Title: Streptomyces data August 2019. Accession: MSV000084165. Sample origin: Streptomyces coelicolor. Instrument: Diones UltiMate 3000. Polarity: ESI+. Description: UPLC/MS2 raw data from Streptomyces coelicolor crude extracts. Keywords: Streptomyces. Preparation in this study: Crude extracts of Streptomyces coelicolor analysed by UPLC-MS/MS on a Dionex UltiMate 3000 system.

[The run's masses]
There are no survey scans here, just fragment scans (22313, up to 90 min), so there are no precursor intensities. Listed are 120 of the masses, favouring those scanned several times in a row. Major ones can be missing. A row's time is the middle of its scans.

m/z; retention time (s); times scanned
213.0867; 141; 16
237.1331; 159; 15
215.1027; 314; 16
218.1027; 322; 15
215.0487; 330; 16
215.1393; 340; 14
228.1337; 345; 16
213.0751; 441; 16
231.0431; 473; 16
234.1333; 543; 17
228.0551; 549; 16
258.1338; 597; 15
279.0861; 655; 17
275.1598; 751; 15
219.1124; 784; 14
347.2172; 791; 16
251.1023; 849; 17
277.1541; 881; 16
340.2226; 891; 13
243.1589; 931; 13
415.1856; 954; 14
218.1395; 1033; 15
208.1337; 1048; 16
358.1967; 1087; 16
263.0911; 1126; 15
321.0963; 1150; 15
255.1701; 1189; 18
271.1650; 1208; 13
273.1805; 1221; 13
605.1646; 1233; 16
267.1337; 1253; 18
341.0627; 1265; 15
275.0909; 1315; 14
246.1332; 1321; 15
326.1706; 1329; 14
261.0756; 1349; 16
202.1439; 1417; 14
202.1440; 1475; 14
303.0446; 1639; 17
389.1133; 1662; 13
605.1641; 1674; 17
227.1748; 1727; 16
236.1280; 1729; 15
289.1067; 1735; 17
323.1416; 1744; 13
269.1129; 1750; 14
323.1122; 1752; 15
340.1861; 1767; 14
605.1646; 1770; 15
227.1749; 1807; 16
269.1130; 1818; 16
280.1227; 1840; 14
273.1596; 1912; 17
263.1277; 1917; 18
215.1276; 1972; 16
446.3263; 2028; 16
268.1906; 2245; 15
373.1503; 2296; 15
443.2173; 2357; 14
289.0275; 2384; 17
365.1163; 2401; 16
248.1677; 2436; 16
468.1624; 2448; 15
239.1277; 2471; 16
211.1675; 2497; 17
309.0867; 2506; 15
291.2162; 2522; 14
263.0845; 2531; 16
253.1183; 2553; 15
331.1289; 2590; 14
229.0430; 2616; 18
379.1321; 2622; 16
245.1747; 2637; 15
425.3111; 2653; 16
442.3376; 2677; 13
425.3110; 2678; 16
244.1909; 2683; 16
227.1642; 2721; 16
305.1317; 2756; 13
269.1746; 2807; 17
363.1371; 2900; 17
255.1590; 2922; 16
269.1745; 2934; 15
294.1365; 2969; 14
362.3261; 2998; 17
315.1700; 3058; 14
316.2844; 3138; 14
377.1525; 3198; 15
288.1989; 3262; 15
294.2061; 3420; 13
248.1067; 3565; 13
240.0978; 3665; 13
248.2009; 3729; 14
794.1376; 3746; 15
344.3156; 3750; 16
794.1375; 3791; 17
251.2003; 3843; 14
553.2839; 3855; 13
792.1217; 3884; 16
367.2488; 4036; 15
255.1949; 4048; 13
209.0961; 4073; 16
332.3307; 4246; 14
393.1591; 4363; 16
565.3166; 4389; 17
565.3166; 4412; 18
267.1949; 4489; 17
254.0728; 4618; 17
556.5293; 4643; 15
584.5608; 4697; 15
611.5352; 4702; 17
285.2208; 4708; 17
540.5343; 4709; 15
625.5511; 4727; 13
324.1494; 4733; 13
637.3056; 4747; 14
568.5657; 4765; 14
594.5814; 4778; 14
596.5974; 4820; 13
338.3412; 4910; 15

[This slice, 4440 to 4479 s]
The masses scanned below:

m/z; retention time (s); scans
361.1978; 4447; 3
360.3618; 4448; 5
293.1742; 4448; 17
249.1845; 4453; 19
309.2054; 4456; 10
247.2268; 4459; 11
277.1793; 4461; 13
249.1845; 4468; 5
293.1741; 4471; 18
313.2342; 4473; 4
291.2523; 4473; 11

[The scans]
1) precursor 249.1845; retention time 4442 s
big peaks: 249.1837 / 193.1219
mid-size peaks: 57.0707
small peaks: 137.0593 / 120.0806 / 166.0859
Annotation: [M+H]+ of C16H24O2, probably 3',5'-Bis(tert-butyl)-4'-hydroxyacetophenone, CC(=O)c1cc(C(C)(C)C)c(O)c(C(C)(C)C)c1. Estimated probability 0.75.
Structure candidates for C16H24O2 [M+H]+, most likely first: 3',5'-Bis(tert-butyl)-4'-hydroxyacetophenone, CC(=O)c1cc(C(C)(C)C)c(O)c(C(C)(C)C)c1: 0.75 | 1-(3,5-ditert-butyl-2-hydroxyphenyl)ethanone, CC(=O)c1cc(C(C)(C)C)cc(C(C)(C)C)c1O: 0.03 | 7-tert-butyl-2,2,8-trimethyl-3,4-dihydrochromen-6-ol, Cc1c2c(cc(O)c1C(C)(C)C)CCC(C)(C)O2: 0.03 | not listed: 0.19
Peak formulas, by exact mass: 57.0707 = C4H9+ (piece *C(C)(C)C) | 137.0593 = C8H9O2+ (C8H16 lost) | 193.1219 = C12H17O2+ (piece *c1cc(C(C)=O)cc(C(C)(C)C)c1O) | 249.1837 = C16H25O2+ precursor

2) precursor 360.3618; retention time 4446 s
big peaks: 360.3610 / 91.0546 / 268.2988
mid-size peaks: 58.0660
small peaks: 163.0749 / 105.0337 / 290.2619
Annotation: [M]+ of C25H46N: Cetalkonium, CCCCCCCCCCCCCCCC[N+](C)(C)Cc1ccccc1, or an isomer much like it. Estimated probability 0.96.
Peak formulas, by exact mass: 58.0660 = C3H8N+ | 91.0546 = C7H7+ | 268.2988 = C18H38N+ (C7H8 lost) | 360.3610 = C25H46N+ precursor

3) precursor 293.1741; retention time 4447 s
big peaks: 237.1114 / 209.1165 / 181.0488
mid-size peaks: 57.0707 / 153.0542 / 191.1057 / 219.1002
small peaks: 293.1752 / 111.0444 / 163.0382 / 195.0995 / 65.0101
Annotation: Ion C17H25O4+, likely [M+H]+ of C17H24O4; structure open. This scan alone may not settle the call. Estimated probability 0.78.
Peak formulas, by exact mass: 57.0707 = C4H9+ | 111.0444 = C6H7O2+ (C11H18O2 lost) | 153.0542 = C8H9O3+ (C9H16O lost) | 163.0382 = C9H7O3+ (C8H18O lost) | 181.0488 = C9H9O4+ (C8H16 lost) | 191.1057 = C12H15O2+ (C5H10O2 lost) | 209.1165 = C12H17O3+ (C5H8O lost) | 219.1002 = C13H15O3+ (C4H10O lost) | 237.1114 = C13H17O4+ (C4H8 lost) | 293.1752 = C17H25O4+ precursor

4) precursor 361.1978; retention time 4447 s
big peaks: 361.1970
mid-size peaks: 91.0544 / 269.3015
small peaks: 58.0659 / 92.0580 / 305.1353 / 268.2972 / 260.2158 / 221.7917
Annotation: The ion is C19H30NaO5+. This ion alone may not settle the call.

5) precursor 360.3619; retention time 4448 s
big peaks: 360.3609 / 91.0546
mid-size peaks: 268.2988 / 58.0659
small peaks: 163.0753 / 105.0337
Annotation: [M]+ of C25H46N: Cetalkonium, CCCCCCCCCCCCCCCC[N+](C)(C)Cc1ccccc1, or an isomer much like it. Estimated probability 0.97. Class: Benzene and substituted derivatives.
Peak formulas, by exact mass: 58.0659 = C3H8N+ | 91.0546 = C7H7+ | 268.2988 = C18H38N+ (C7H8 lost) | 360.3609 = C25H46N+ precursor

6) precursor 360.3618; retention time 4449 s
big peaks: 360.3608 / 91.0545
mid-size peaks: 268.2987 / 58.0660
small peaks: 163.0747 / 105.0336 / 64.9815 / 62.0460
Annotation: [M]+ of C25H46N: Cetalkonium, CCCCCCCCCCCCCCCC[N+](C)(C)Cc1ccccc1, or an isomer much like it. Estimated probability 0.99.
Peak formulas, by exact mass: 58.0660 = C3H8N+ | 91.0545 = C7H7+ | 268.2987 = C18H38N+ (C7H8 lost) | 360.3608 = C25H46N+ precursor

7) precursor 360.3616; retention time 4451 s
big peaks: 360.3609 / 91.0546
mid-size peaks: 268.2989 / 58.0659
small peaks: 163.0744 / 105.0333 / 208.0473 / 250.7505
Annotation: [M]+ of C25H46N: Cetalkonium, CCCCCCCCCCCCCCCC[N+](C)(C)Cc1ccccc1, or an isomer much like it. Estimated probability 0.99.
Peak formulas, by exact mass: 58.0659 = C3H8N+ | 91.0546 = C7H7+ | 268.2989 = C18H38N+ (C7H8 lost) | 360.3609 = C25H46N+ precursor

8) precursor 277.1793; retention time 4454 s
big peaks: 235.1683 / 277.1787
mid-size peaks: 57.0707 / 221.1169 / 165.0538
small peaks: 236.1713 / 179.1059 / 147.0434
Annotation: The ion is C17H25O3+. Estimated probability 1.00.
Structure candidates for C17H24O3 [M+H]+, most likely first: CC(=O)OC=C1C=C(C(C)(C)C)C(=O)C(C(C)(C)C)=C1: 0.26 | (3,6-ditert-butyl-2-formylphenyl) acetate, CC(=O)Oc1c(C(C)(C)C)ccc(C(C)(C)C)c1C=O: 0.03 | not listed: 0.71
Peak formulas, by exact mass: 57.0707 = C4H9+ | 147.0434 = C9H7O2+ (C8H18O lost) | 165.0538 = C9H9O3+ (C8H16 lost) | 179.1059 = C11H15O2+ (C6H10O lost) | 221.1169 = C13H17O3+ (C4H8 lost) | 235.1683 = C15H23O2+ (C2H2O lost) | 277.1787 = C17H25O3+ precursor

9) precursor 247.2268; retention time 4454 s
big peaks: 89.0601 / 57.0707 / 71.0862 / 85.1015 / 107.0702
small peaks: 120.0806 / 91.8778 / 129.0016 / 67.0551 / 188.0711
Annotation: [M+H]+ of C14H30O3; a weak lead is 2-(2-decoxyethoxy)ethanol, CCCCCCCCCCOCCOCCO or something close to it. Estimated probability 0.69.
Peak formulas, by exact mass: 57.0707 = C4H9+ (C10H22O3 lost) | 67.0551 = C5H7+ | 71.0862 = C5H11+ (C9H20O3 lost) | 85.1015 = C6H13+ (C8H18O3 lost) | 107.0702 = C4H11O3+ (C10H20 lost)

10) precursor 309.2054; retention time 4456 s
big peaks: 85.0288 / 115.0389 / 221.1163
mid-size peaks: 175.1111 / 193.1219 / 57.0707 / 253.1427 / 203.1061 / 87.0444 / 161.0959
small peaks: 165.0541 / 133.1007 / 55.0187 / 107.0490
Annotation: Ion C18H29O4+, likely [M+H]+ of C18H28O4; structure open. Estimated probability 0.84.
Peak formulas, by exact mass: 55.0187 = C3H3O+ | 57.0707 = C4H9+ | 85.0288 = C4H5O2+ | 87.0444 = C4H7O2+ | 107.0490 = C7H7O+ | 115.0389 = C5H7O3+ (C13H22O lost) | 133.1007 = C10H13+ (C8H16O4 lost) | 161.0959 = C11H13O+ (C7H16O3 lost) | 165.0541 = C9H9O3+ (C9H20O lost) | 175.1111 = C12H15O+ (C6H14O3 lost) | 193.1219 = C12H17O2+ (C6H12O2 lost) | 221.1163 = C13H17O3+ (C5H12O lost) | 253.1427 = C14H21O4+ (C4H8 lost)

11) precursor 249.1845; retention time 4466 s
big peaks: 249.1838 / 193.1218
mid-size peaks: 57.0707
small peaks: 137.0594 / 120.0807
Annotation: [M+H]+ of C16H24O2, probably 3',5'-Bis(tert-butyl)-4'-hydroxyacetophenone, CC(=O)c1cc(C(C)(C)C)c(O)c(C(C)(C)C)c1. Estimated probability 0.76.
Structure candidates for C16H24O2 [M+H]+, most likely first: 3',5'-Bis(tert-butyl)-4'-hydroxyacetophenone, CC(=O)c1cc(C(C)(C)C)c(O)c(C(C)(C)C)c1: 0.76 | 1-(3,5-ditert-butyl-2-hydroxyphenyl)ethanone, CC(=O)c1cc(C(C)(C)C)cc(C(C)(C)C)c1O: 0.03 | 7-tert-butyl-2,2,8-trimethyl-3,4-dihydrochromen-6-ol, Cc1c2c(cc(O)c1C(C)(C)C)CCC(C)(C)O2: 0.03 | not listed: 0.18
Peak formulas, by exact mass: 57.0707 = C4H9+ (piece *C(C)(C)C) | 137.0594 = C8H9O2+ (C8H16 lost) | 193.1218 = C12H17O2+ (piece *c1cc(C(C)=O)cc(C(C)(C)C)c1O) | 249.1838 = C16H25O2+ precursor

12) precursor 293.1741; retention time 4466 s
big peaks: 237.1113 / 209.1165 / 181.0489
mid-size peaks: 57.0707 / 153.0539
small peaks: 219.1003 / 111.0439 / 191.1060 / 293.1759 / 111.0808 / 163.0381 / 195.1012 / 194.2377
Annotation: Ion C17H25O4+, likely [M+H]+ of C17H24O4; structure open. Estimated probability 0.83.
Peak formulas, by exact mass: 57.0707 = C4H9+ | 111.0439 = C6H7O2+ (C11H18O2 lost) | 111.0808 = C7H11O+ (C10H14O3 lost) | 153.0539 = C8H9O3+ (C9H16O lost) | 163.0381 = C9H7O3+ (C8H18O lost) | 181.0489 = C9H9O4+ (C8H16 lost) | 191.1060 = C12H15O2+ (C5H10O2 lost) | 209.1165 = C12H17O3+ (C5H8O lost) | 219.1003 = C13H15O3+ (C4H10O lost) | 237.1113 = C13H17O4+ (C4H8 lost) | 293.1759 = C17H25O4+ precursor

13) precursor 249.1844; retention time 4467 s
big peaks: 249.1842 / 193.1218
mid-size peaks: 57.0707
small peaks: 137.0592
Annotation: [M+H]+ of C16H24O2, probably 3',5'-Bis(tert-butyl)-4'-hydroxyacetophenone, CC(=O)c1cc(C(C)(C)C)c(O)c(C(C)(C)C)c1. Estimated probability 0.76.
Structure candidates for C16H24O2 [M+H]+, most likely first: 3',5'-Bis(tert-butyl)-4'-hydroxyacetophenone, CC(=O)c1cc(C(C)(C)C)c(O)c(C(C)(C)C)c1: 0.76 | 1-(3,5-ditert-butyl-2-hydroxyphenyl)ethanone, CC(=O)c1cc(C(C)(C)C)cc(C(C)(C)C)c1O: 0.03 | 7-tert-butyl-2,2,8-trimethyl-3,4-dihydrochromen-6-ol, Cc1c2c(cc(O)c1C(C)(C)C)CCC(C)(C)O2: 0.03 | not listed: 0.18
Peak formulas, by exact mass: 57.0707 = C4H9+ (piece *C(C)(C)C) | 137.0592 = C8H9O2+ (C8H16 lost) | 193.1218 = C12H17O2+ (piece *c1cc(C(C)=O)cc(C(C)(C)C)c1O) | 249.1842 = C16H25O2+ precursor

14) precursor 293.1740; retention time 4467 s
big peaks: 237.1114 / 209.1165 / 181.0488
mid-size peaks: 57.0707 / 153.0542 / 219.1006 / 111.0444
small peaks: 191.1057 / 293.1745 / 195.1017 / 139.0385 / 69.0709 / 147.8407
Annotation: Ion C17H25O4+, likely [M+H]+ of C17H24O4; structure open. Estimated probability 0.82.
Peak formulas, by exact mass: 57.0707 = C4H9+ | 111.0444 = C6H7O2+ (C11H18O2 lost) | 139.0385 = C7H7O3+ (C10H18O lost) | 153.0542 = C8H9O3+ (C9H16O lost) | 181.0488 = C9H9O4+ (C8H16 lost) | 191.1057 = C12H15O2+ (C5H10O2 lost) | 195.1017 = C11H15O3+ (C6H10O lost) | 209.1165 = C12H17O3+ (C5H8O lost) | 219.1006 = C13H15O3+ (C4H10O lost) | 237.1114 = C13H17O4+ (C4H8 lost) | 293.1745 = C17H25O4+ precursor

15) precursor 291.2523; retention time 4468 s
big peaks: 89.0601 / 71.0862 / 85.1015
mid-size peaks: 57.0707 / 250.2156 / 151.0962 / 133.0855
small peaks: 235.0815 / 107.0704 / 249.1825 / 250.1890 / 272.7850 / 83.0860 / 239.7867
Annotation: [M+H]+ of C16H34O4; a weak lead is 2-[2-(2-decoxyethoxy)ethoxy]ethanol, CCCCCCCCCCOCCOCCOCCO or something close to it. Estimated probability 0.52.
Peak formulas, by exact mass: 57.0707 = C4H9+ | 71.0862 = C5H11+ | 85.1015 = C6H13+ | 107.0704 = C4H11O3+ (C12H24O lost) | 151.0962 = C6H15O4+ (C10H20 lost)

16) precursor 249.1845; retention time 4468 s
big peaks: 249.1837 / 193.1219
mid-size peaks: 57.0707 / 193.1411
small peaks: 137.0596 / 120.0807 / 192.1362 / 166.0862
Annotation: [M+H]+ of C16H24O2, probably 3',5'-Bis(tert-butyl)-4'-hydroxyacetophenone, CC(=O)c1cc(C(C)(C)C)c(O)c(C(C)(C)C)c1. Estimated probability 0.74.
Structure candidates for C16H24O2 [M+H]+, most likely first: 3',5'-Bis(tert-butyl)-4'-hydroxyacetophenone, CC(=O)c1cc(C(C)(C)C)c(O)c(C(C)(C)C)c1: 0.74 | 1-(3,5-ditert-butyl-2-hydroxyphenyl)ethanone, CC(=O)c1cc(C(C)(C)C)cc(C(C)(C)C)c1O: 0.03 | 7-tert-butyl-2,2,8-trimethyl-3,4-dihydrochromen-6-ol, Cc1c2c(cc(O)c1C(C)(C)C)CCC(C)(C)O2: 0.03 | not listed: 0.20
Peak formulas, by exact mass: 57.0707 = C4H9+ (piece *C(C)(C)C) | 137.0596 = C8H9O2+ (C8H16 lost) | 193.1219 = C12H17O2+ (piece *c1cc(C(C)=O)cc(C(C)(C)C)c1O) | 249.1837 = C16H25O2+ precursor

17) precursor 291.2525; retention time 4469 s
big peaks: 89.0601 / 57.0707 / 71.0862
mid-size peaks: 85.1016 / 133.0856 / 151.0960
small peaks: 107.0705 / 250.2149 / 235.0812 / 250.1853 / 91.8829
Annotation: [M+H]+ of C16H34O4; a weak lead is 2-[2-(2-decoxyethoxy)ethoxy]ethanol, CCCCCCCCCCOCCOCCOCCO or something close to it. Estimated probability 0.53.
Peak formulas, by exact mass: 57.0707 = C4H9+ | 71.0862 = C5H11+ | 85.1016 = C6H13+ | 107.0705 = C4H11O3+ (C12H24O lost) | 151.0960 = C6H15O4+ (C10H20 lost)

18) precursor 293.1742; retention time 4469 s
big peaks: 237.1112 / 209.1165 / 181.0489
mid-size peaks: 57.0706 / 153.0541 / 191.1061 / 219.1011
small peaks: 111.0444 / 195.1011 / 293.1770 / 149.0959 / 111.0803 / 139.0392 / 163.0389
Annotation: Ion C17H25O4+, likely [M+H]+ of C17H24O4; structure open. Estimated probability 0.82.
Peak formulas, by exact mass: 57.0706 = C4H9+ | 111.0444 = C6H7O2+ (C11H18O2 lost) | 149.0959 = C10H13O+ (C7H12O3 lost) | 153.0541 = C8H9O3+ (C9H16O lost) | 181.0489 = C9H9O4+ (C8H16 lost) | 191.1061 = C12H15O2+ (C5H10O2 lost) | 195.1011 = C11H15O3+ (C6H10O lost) | 209.1165 = C12H17O3+ (C5H8O lost) | 219.1011 = C13H15O3+ (C4H10O lost) | 237.1112 = C13H17O4+ (C4H8 lost) | 293.1770 = C17H25O4+ precursor

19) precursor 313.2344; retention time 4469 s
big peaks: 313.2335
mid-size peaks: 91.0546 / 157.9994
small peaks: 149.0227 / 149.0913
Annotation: Appears at about the same time as scan 15, and together they fit one molecule, C16H34O4, as [M+H]+ there and [M+Na]+ here. [M+Na]+ of C16H34O4; a weak lead is 2-[2-(2-decoxyethoxy)ethoxy]ethanol, CCCCCCCCCCOCCOCCOCCO or something close to it. Estimated probability 0.50. Class: Organooxygen compounds. This ion alone may not settle the call.
Peak formulas, by exact mass: 91.0546 = C7H7+ | 313.2335 = C16H34NaO4+ precursor

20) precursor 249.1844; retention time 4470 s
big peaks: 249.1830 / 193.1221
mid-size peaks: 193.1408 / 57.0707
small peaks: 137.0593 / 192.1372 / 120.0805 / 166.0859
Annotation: Ion C16H25O2+, likely [M+H]+ of C16H24O2; structure open. This scan alone may not settle the call. Estimated probability 0.79.
Structure candidates for C16H24O2 [M+H]+, most likely first: 3',5'-Bis(tert-butyl)-4'-hydroxyacetophenone, CC(=O)c1cc(C(C)(C)C)c(O)c(C(C)(C)C)c1: 0.13 | not listed: 0.87
Peak formulas, by exact mass: 57.0707 = C4H9+ (C12H16O2 lost) | 137.0593 = C8H9O2+ (C8H16 lost) | 193.1221 = C12H17O2+ (C4H8 lost) | 249.1830 = C16H25O2+ precursor

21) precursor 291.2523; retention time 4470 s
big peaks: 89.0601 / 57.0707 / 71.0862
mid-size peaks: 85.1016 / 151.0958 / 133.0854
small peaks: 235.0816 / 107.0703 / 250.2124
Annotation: [M+H]+ of C16H34O4; a weak lead is 2-[2-(2-decoxyethoxy)ethoxy]ethanol, CCCCCCCCCCOCCOCCOCCO or something close to it. Estimated probability 0.54.
Peak formulas, by exact mass: 57.0707 = C4H9+ | 71.0862 = C5H11+ | 85.1016 = C6H13+ | 107.0703 = C4H11O3+ (C12H24O lost) | 151.0958 = C6H15O4+ (C10H20 lost)

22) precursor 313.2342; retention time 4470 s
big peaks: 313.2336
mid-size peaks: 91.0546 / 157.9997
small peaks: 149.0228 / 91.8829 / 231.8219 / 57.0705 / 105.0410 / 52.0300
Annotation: Comes out with scan 15, and the two masses fit one molecule, C16H34O4, as [M+H]+ there and [M+Na]+ here. The ion is then C16H34NaO4+.

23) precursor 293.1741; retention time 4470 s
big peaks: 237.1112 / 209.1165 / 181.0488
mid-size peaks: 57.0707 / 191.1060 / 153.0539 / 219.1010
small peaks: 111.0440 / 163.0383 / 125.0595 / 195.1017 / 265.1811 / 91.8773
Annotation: Ion C17H25O4+, likely [M+H]+ of C17H24O4; structure open. Estimated probability 0.82.
Peak formulas, by exact mass: 57.0707 = C4H9+ | 111.0440 = C6H7O2+ (C11H18O2 lost) | 125.0595 = C7H9O2+ (C10H16O2 lost) | 153.0539 = C8H9O3+ (C9H16O lost) | 163.0383 = C9H7O3+ (C8H18O lost) | 181.0488 = C9H9O4+ (C8H16 lost) | 191.1060 = C12H15O2+ (C5H10O2 lost) | 195.1017 = C11H15O3+ (C6H10O lost) | 209.1165 = C12H17O3+ (C5H8O lost) | 219.1010 = C13H15O3+ (C4H10O lost) | 237.1112 = C13H17O4+ (C4H8 lost)

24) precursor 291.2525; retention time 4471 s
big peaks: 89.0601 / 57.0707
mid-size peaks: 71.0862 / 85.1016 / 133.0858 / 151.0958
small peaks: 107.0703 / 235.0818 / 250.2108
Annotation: [M+H]+ of C16H34O4; a weak lead is 2-[2-(2-decoxyethoxy)ethoxy]ethanol, CCCCCCCCCCOCCOCCOCCO or something close to it. Estimated probability 0.53.
Peak formulas, by exact mass: 57.0707 = C4H9+ | 71.0862 = C5H11+ | 85.1016 = C6H13+ | 107.0703 = C4H11O3+ (C12H24O lost) | 151.0958 = C6H15O4+ (C10H20 lost)

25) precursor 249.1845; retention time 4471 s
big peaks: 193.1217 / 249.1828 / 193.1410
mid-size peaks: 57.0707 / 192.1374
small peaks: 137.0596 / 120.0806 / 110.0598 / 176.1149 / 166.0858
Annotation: Ion C16H25O2+, likely [M+H]+ of C16H24O2; structure open. This scan alone may not settle the call. Estimated probability 0.81.
Structure candidates for C16H24O2 [M+H]+, most likely first: 3',5'-Bis(tert-butyl)-4'-hydroxyacetophenone, CC(=O)c1cc(C(C)(C)C)c(O)c(C(C)(C)C)c1: 0.13 | not listed: 0.87
Peak formulas, by exact mass: 57.0707 = C4H9+ (C12H16O2 lost) | 137.0596 = C8H9O2+ (C8H16 lost) | 193.1217 = C12H17O2+ (C4H8 lost) | 249.1828 = C16H25O2+ precursor

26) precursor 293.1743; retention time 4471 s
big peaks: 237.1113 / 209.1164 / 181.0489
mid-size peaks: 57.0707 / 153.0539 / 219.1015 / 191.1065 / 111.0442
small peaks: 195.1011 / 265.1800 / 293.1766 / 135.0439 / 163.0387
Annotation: Ion C17H25O4+, likely [M+H]+ of C17H24O4; structure open. Estimated probability 0.83.
Peak formulas, by exact mass: 57.0707 = C4H9+ | 111.0442 = C6H7O2+ (C11H18O2 lost) | 153.0539 = C8H9O3+ (C9H16O lost) | 181.0489 = C9H9O4+ (C8H16 lost) | 191.1065 = C12H15O2+ (C5H10O2 lost) | 195.1011 = C11H15O3+ (C6H10O lost) | 209.1164 = C12H17O3+ (C5H8O lost) | 219.1015 = C13H15O3+ (C4H10O lost) | 237.1113 = C13H17O4+ (C4H8 lost) | 293.1766 = C17H25O4+ precursor

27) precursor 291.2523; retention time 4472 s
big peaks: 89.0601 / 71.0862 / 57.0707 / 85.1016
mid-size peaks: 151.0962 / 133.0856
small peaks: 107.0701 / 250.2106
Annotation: [M+H]+ of C16H34O4; a weak lead is 2-[2-(2-decoxyethoxy)ethoxy]ethanol, CCCCCCCCCCOCCOCCOCCO or something close to it. Estimated probability 0.54.
Peak formulas, by exact mass: 57.0707 = C4H9+ | 71.0862 = C5H11+ | 85.1016 = C6H13+ | 107.0701 = C4H11O3+ (C12H24O lost) | 151.0962 = C6H15O4+ (C10H20 lost)

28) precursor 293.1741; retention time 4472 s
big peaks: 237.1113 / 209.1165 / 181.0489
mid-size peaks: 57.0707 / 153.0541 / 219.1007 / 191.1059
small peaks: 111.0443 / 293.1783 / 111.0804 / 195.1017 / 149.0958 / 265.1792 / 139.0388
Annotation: Ion C17H25O4+, likely [M+H]+ of C17H24O4; structure open. Estimated probability 0.83.
Peak formulas, by exact mass: 57.0707 = C4H9+ | 111.0443 = C6H7O2+ (C11H18O2 lost) | 111.0804 = C7H11O+ (C10H14O3 lost) | 153.0541 = C8H9O3+ (C9H16O lost) | 181.0489 = C9H9O4+ (C8H16 lost) | 191.1059 = C12H15O2+ (C5H10O2 lost) | 195.1017 = C11H15O3+ (C6H10O lost) | 209.1165 = C12H17O3+ (C5H8O lost) | 219.1007 = C13H15O3+ (C4H10O lost) | 237.1113 = C13H17O4+ (C4H8 lost)

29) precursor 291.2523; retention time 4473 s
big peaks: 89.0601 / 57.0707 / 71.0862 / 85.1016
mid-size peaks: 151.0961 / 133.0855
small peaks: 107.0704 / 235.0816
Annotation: [M+H]+ of C16H34O4; a weak lead is 2-[2-(2-decoxyethoxy)ethoxy]ethanol, CCCCCCCCCCOCCOCCOCCO or something close to it. Estimated probability 0.54.
Peak formulas, by exact mass: 57.0707 = C4H9+ | 71.0862 = C5H11+ | 85.1016 = C6H13+ | 107.0704 = C4H11O3+ (C12H24O lost) | 151.0961 = C6H15O4+ (C10H20 lost)

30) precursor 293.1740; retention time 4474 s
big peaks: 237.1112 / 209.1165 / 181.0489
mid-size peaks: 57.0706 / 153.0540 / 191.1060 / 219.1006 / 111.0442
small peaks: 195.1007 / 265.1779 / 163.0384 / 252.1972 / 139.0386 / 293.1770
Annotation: Ion C17H25O4+, likely [M+H]+ of C17H24O4; structure open. Estimated probability 0.82.
Peak formulas, by exact mass: 57.0706 = C4H9+ | 111.0442 = C6H7O2+ (C11H18O2 lost) | 153.0540 = C8H9O3+ (C9H16O lost) | 163.0384 = C9H7O3+ (C8H18O lost) | 181.0489 = C9H9O4+ (C8H16 lost) | 191.1060 = C12H15O2+ (C5H10O2 lost) | 195.1007 = C11H15O3+ (C6H10O lost) | 209.1165 = C12H17O3+ (C5H8O lost) | 219.1006 = C13H15O3+ (C4H10O lost) | 237.1112 = C13H17O4+ (C4H8 lost) | 265.1779 = C16H25O3+ (CO lost) | 293.1770 = C17H25O4+ precursor

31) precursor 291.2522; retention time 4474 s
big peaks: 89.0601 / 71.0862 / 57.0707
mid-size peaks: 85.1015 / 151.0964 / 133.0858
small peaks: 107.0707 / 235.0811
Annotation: [M+H]+ of C16H34O4; a weak lead is 2-[2-(2-decoxyethoxy)ethoxy]ethanol, CCCCCCCCCCOCCOCCOCCO or something close to it. Estimated probability 0.54.
Peak formulas, by exact mass: 57.0707 = C4H9+ | 71.0862 = C5H11+ | 85.1015 = C6H13+ | 107.0707 = C4H11O3+ (C12H24O lost) | 151.0964 = C6H15O4+ (C10H20 lost)

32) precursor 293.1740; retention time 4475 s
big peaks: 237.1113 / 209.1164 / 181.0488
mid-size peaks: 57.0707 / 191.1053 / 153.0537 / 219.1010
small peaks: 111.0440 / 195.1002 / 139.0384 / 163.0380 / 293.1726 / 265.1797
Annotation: Ion C17H25O4+, likely [M+H]+ of C17H24O4; structure open. Estimated probability 0.83.
Peak formulas, by exact mass: 57.0707 = C4H9+ | 111.0440 = C6H7O2+ (C11H18O2 lost) | 139.0384 = C7H7O3+ (C10H18O lost) | 153.0537 = C8H9O3+ (C9H16O lost) | 163.0380 = C9H7O3+ (C8H18O lost) | 181.0488 = C9H9O4+ (C8H16 lost) | 191.1053 = C12H15O2+ (C5H10O2 lost) | 195.1002 = C11H15O3+ (C6H10O lost) | 209.1164 = C12H17O3+ (C5H8O lost) | 219.1010 = C13H15O3+ (C4H10O lost) | 237.1113 = C13H17O4+ (C4H8 lost) | 293.1726 = C17H25O4+ precursor

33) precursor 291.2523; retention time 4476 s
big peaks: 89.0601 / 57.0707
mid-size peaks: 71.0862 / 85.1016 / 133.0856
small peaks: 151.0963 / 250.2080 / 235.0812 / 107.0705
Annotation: [M+H]+ of C16H34O4; a weak lead is 2-[2-(2-decoxyethoxy)ethoxy]ethanol, CCCCCCCCCCOCCOCCOCCO or something close to it. Estimated probability 0.53.
Peak formulas, by exact mass: 57.0707 = C4H9+ | 71.0862 = C5H11+ | 85.1016 = C6H13+ | 151.0963 = C6H15O4+ (C10H20 lost)

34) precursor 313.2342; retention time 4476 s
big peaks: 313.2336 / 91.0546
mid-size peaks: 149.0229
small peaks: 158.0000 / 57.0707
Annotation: Appears at about the same time as scan 15, and the two masses fit one molecule, C16H34O4, as [M+H]+ there and [M+Na]+ here. [M+Na]+ of C16H34O4; a weak lead is 2-[2-(2-decoxyethoxy)ethoxy]ethanol, CCCCCCCCCCOCCOCCOCCO or something close to it. This ion alone may not settle the call. Estimated probability 0.50.
Peak formulas, by exact mass: 57.0707 = C4H9+ | 91.0546 = C7H7+ | 313.2336 = C16H34NaO4+ precursor

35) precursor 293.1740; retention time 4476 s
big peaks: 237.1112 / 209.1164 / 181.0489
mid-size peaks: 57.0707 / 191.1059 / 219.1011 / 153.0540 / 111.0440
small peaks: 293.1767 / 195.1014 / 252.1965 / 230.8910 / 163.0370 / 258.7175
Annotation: Ion C17H25O4+, likely [M+H]+ of C17H24O4; structure open. Estimated probability 0.82.
Peak formulas, by exact mass: 57.0707 = C4H9+ | 111.0440 = C6H7O2+ (C11H18O2 lost) | 153.0540 = C8H9O3+ (C9H16O lost) | 181.0489 = C9H9O4+ (C8H16 lost) | 191.1059 = C12H15O2+ (C5H10O2 lost) | 195.1014 = C11H15O3+ (C6H10O lost) | 209.1164 = C12H17O3+ (C5H8O lost) | 219.1011 = C13H15O3+ (C4H10O lost) | 237.1112 = C13H17O4+ (C4H8 lost) | 293.1767 = C17H25O4+ precursor

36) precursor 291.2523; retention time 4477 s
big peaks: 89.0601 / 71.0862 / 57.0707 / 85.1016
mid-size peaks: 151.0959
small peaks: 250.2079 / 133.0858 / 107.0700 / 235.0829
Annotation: [M+H]+ of C16H34O4; a weak lead is 2-[2-(2-decoxyethoxy)ethoxy]ethanol, CCCCCCCCCCOCCOCCOCCO or something close to it. Estimated probability 0.53.
Peak formulas, by exact mass: 57.0707 = C4H9+ | 71.0862 = C5H11+ | 85.1016 = C6H13+ | 107.0700 = C4H11O3+ (C12H24O lost) | 151.0959 = C6H15O4+ (C10H20 lost)

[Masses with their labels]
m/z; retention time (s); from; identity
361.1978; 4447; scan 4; probably C19H30NaO5+
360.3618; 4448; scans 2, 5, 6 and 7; Cetalkonium or an isomer, C25H46N [M]+, usually a lab contaminant
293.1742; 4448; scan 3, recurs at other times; probably C17H24O4 [M+H]+ (perhaps background, or a peak's tail)
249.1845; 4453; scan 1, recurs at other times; likely 3',5'-Bis(tert-butyl)-4'-hydroxyacetophenone, C16H24O2 [M+H]+, usually a lab contaminant (perhaps background, or a peak's tail)
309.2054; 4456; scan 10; probably C18H28O4 [M+H]+
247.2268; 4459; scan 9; tentatively 2-(2-decoxyethoxy)ethanol or an isomer, C14H30O3 [M+H]+, usually a lab contaminant
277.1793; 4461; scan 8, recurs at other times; C17H25O3+ (perhaps background, or a peak's tail)
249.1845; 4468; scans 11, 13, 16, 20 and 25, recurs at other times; likely 3',5'-Bis(tert-butyl)-4'-hydroxyacetophenone, C16H24O2 [M+H]+, usually a lab contaminant (perhaps background, or a peak's tail)
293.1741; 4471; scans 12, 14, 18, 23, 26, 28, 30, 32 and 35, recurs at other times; probably C17H24O4 [M+H]+ (perhaps background, or a peak's tail)
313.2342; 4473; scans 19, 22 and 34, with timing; probably [M+Na]+ of the molecule that gives 291.2523 (tentatively 2-[2-(2-decoxyethoxy)ethoxy]ethanol or an isomer), usually a lab contaminant
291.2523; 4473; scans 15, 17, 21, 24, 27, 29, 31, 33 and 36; tentatively 2-[2-(2-decoxyethoxy)ethoxy]ethanol or an isomer, C16H34O4 [M+H]+, usually a lab contaminant

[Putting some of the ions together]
- At 4473 s, 2 masses probably come from one molecule, tentatively 2-[2-(2-decoxyethoxy)ethoxy]ethanol or an isomer (C16H34O4), usually a lab contaminant: 291.2523 [M+H]+ and 313.2342 [M+Na]+.